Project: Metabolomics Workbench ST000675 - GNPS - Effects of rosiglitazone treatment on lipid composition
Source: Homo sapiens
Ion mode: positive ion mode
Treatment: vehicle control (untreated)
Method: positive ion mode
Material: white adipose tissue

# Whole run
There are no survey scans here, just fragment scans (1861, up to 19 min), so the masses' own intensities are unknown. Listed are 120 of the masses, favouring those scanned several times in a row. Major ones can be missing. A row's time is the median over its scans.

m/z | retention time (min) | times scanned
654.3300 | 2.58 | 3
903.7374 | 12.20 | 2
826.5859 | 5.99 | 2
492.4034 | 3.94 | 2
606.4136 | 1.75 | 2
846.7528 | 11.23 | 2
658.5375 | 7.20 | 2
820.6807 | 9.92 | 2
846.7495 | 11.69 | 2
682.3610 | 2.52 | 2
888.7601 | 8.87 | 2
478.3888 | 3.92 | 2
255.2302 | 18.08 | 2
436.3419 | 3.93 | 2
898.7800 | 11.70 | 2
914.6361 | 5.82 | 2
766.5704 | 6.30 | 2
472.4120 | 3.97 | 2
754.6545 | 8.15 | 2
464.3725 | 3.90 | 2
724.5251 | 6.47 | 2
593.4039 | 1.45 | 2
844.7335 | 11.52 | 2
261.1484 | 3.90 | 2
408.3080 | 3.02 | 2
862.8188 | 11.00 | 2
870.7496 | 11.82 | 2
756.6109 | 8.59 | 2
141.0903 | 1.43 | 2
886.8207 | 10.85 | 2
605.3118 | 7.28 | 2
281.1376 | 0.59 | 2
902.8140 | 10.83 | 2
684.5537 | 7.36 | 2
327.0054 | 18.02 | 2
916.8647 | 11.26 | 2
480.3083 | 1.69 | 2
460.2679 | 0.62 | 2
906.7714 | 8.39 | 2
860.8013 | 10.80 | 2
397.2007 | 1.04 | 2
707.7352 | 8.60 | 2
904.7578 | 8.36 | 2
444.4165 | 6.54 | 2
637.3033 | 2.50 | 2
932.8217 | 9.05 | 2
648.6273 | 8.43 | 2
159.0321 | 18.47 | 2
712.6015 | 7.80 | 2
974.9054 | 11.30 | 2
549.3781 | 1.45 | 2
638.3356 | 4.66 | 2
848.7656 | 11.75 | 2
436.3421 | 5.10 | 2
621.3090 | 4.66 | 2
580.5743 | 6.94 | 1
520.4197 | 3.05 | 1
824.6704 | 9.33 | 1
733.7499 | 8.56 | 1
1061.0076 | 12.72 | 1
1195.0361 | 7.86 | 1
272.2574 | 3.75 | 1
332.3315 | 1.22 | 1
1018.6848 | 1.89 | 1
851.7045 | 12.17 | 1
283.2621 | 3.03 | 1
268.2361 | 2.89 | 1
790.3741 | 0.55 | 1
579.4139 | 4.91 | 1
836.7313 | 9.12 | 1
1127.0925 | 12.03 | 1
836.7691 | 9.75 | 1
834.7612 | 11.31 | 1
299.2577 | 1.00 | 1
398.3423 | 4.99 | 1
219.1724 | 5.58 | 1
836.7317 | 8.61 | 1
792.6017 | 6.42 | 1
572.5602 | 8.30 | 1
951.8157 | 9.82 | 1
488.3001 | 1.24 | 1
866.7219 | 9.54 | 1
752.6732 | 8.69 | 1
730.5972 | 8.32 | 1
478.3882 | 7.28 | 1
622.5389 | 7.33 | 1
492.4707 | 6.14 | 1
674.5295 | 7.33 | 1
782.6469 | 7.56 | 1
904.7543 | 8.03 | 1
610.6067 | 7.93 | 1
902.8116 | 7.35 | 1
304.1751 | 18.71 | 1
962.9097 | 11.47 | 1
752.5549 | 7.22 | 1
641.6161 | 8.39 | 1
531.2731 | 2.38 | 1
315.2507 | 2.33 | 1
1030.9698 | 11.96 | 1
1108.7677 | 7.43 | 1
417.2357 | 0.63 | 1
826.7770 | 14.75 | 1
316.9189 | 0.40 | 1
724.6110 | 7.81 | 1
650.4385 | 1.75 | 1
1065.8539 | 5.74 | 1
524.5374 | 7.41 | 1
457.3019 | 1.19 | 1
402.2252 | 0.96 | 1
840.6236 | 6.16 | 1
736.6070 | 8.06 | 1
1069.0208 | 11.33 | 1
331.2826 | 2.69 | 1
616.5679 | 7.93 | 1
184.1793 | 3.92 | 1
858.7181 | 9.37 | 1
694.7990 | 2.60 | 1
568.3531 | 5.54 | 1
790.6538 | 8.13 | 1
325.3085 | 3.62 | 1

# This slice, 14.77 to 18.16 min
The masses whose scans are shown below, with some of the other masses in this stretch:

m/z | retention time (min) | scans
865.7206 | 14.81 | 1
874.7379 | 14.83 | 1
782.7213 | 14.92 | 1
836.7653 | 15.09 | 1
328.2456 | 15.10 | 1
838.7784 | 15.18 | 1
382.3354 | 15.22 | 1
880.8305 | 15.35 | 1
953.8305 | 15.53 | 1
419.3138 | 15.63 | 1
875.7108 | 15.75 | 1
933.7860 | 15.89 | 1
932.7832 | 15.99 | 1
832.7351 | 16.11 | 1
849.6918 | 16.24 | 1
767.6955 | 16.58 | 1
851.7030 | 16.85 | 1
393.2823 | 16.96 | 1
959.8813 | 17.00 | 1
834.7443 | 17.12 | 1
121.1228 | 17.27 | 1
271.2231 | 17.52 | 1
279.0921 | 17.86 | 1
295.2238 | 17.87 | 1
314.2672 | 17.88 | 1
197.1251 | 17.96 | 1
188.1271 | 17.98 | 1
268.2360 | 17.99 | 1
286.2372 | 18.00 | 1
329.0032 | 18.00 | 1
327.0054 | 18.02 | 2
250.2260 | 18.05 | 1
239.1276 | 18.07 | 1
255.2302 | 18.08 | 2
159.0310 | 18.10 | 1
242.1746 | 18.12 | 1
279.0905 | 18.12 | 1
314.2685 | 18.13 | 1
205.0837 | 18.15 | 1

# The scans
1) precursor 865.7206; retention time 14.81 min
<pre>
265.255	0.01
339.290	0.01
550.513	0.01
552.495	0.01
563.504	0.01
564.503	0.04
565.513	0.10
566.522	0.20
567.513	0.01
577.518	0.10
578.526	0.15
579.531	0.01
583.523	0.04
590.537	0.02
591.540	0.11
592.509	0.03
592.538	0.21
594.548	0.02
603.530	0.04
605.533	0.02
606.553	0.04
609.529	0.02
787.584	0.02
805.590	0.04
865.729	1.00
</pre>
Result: Tentative composition C54H98NaO6+.

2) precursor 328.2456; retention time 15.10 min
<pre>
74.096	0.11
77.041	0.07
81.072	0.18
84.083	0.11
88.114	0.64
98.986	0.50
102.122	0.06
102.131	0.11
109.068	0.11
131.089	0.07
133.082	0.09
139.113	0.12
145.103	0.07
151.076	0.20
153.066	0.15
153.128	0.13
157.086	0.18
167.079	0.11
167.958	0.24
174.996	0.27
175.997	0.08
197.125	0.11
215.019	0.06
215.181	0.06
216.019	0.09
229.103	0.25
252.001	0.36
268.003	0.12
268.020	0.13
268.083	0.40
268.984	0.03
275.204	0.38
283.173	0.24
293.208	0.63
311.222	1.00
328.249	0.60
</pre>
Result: Neutral losses: H2O + NH3 to 293.208. Tentative composition C18H34NO4+.

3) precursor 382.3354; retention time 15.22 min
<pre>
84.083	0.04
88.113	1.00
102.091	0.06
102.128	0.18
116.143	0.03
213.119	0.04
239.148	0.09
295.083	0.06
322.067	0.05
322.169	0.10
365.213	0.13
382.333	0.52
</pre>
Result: Fragments with one fitting formula: 102.128 C6H16N+, 88.113 C5H14N+.

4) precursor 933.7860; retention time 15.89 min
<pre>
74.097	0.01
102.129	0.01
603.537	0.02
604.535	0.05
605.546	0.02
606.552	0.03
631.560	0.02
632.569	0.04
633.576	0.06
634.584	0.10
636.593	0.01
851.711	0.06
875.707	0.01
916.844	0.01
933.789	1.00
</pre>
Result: Tentative composition C61H105O6+.

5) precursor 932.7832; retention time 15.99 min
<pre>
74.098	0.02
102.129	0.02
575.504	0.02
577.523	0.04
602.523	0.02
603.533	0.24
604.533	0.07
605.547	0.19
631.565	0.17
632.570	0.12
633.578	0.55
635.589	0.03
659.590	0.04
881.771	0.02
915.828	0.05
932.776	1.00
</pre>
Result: Tentative composition C57H106NO8+.

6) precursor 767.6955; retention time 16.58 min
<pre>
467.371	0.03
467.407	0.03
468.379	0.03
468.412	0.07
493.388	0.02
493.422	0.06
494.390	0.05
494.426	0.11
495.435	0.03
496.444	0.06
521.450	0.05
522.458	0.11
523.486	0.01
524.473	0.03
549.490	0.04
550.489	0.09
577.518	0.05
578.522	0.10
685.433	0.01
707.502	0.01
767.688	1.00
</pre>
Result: Tentative composition C47H92NO6+. What was isolated is the M+1 isotope of that ion.

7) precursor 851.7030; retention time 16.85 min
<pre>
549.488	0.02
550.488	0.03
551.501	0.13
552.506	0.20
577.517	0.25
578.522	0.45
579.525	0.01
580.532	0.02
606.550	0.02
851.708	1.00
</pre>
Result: Tentative composition C53H96NaO6+.

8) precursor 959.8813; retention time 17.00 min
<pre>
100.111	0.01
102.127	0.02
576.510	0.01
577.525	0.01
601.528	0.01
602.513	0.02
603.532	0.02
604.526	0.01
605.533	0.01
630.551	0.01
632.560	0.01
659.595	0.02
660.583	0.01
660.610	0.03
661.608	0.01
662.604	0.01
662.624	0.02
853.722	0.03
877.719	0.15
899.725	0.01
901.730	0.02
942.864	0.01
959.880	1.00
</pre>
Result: Fragments with one fitting formula: 102.127 C6H16N+, 100.111 C6H14N+.

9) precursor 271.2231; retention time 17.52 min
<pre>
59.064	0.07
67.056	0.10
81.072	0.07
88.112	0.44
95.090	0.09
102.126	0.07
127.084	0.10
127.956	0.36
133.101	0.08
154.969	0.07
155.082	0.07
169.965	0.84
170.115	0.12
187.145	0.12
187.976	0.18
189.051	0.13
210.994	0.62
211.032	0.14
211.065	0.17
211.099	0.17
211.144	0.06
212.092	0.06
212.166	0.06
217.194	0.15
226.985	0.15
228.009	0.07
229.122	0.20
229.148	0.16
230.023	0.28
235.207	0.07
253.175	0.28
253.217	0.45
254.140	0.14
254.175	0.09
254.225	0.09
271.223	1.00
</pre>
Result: No confident match or formula.

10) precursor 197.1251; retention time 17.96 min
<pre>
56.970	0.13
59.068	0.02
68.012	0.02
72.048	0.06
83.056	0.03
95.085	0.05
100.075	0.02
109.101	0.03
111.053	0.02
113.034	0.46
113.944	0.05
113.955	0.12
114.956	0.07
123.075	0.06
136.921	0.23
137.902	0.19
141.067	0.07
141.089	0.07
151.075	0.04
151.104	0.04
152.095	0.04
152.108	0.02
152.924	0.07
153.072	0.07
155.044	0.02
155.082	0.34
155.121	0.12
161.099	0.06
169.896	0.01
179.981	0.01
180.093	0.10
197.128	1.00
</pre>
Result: No annotation.

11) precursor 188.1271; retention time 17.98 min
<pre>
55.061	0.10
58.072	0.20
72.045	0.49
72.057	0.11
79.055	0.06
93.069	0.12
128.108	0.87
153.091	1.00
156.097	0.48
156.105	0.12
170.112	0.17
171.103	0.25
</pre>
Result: Neutral losses: H2O + NH3 to 153.091, C2H4O2 to 128.108. Fragments with one fitting formula: 128.108 C7H14NO+, 72.045 C3H6NO+. Formula candidates: C9H18NO3+ 0.84. If right, neutral C9H17NO3, [M+H]+.

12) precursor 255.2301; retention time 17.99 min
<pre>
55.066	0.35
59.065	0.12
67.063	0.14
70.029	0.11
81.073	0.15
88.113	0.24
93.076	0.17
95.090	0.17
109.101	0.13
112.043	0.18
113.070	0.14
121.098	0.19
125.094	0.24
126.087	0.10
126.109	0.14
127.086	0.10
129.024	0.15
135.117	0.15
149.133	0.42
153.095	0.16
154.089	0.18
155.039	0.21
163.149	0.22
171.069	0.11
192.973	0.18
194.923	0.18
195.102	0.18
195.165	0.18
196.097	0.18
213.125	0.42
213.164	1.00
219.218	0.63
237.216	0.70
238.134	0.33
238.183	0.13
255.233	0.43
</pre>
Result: Tentative composition C16H31O2+. A better scan would help confirm this. Much of the strong signal is not assigned to this ion.

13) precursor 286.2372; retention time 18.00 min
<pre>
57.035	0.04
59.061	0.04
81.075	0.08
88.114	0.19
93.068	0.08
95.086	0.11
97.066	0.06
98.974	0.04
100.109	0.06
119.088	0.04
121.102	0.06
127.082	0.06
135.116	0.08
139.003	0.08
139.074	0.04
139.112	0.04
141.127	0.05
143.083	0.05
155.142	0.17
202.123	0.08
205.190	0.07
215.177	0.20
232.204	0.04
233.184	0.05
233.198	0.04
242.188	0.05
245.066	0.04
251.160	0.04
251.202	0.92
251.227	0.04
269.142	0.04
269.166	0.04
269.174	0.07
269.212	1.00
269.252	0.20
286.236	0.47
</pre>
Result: Neutral losses: NH3 to 269.212, H2O + NH3 to 251.202. Tentative composition C16H32NO3+.

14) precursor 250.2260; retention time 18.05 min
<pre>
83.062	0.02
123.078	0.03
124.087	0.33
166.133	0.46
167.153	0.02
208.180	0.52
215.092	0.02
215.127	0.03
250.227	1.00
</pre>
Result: Neutral losses: C3H6 to 208.180. Likely formula C15H27N3 ([M+H]+, ion C15H28N3+).

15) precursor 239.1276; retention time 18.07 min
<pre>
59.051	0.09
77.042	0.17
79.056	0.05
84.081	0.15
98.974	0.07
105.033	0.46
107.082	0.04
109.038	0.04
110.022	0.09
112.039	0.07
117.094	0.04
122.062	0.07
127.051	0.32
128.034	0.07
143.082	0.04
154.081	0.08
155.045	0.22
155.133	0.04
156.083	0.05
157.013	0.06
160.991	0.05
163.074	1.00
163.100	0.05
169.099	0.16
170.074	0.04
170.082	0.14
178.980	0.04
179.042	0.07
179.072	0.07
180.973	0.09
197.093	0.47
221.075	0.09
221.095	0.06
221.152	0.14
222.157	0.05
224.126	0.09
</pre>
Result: Fragments with one fitting formula: 84.081 C5H10N+.

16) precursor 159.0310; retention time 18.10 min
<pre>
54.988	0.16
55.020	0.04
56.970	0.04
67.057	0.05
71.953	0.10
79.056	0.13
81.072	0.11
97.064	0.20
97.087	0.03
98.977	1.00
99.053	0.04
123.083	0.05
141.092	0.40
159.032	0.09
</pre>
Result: Reads as inorganic or metal-containing ion. A better scan would help confirm this.

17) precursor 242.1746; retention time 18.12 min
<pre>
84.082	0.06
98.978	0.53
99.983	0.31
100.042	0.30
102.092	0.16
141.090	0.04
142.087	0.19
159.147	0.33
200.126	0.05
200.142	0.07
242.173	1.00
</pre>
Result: Fragments with one fitting formula: 142.087 C7H12NO2+, 102.092 C5H12NO+.

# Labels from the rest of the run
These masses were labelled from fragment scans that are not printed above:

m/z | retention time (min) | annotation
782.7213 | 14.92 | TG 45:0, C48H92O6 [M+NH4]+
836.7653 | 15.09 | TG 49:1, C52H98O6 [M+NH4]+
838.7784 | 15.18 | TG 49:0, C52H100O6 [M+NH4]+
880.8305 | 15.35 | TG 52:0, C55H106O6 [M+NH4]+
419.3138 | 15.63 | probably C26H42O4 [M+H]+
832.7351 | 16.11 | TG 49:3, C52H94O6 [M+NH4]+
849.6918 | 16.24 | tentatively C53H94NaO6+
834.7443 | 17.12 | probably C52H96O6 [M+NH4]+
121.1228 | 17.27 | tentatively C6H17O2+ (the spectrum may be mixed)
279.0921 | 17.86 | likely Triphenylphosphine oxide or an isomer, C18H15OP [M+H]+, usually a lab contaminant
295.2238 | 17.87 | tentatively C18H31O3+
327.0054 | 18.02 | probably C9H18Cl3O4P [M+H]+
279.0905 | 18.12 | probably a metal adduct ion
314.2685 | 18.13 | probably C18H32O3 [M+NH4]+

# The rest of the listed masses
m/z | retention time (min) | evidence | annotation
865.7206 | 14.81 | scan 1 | tentatively C54H98NaO6+
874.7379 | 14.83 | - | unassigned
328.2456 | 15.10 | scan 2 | tentatively C18H34NO4+
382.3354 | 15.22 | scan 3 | unassigned
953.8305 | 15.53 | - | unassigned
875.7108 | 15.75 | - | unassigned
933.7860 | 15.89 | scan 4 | tentatively C61H105O6+
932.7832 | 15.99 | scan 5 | tentatively C57H106NO8+
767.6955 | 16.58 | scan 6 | perhaps an isotope peak of C47H92NO6+
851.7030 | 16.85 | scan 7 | tentatively C53H96NaO6+
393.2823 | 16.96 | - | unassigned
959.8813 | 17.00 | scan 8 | unassigned
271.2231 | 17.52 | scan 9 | unassigned
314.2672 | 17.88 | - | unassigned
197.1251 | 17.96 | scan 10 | unassigned
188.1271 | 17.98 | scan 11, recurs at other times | unassigned (perhaps background, or a peak's tail)
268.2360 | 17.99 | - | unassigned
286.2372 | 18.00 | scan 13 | tentatively C16H32NO3+
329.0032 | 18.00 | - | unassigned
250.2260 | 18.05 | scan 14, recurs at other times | probably C15H27N3 [M+H]+ (perhaps background, or a peak's tail)
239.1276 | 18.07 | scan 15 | unassigned
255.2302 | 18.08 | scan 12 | tentatively C16H31O2+ (the spectrum may be mixed)
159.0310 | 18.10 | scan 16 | probably an inorganic or metal-containing ion
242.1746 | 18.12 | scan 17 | unassigned
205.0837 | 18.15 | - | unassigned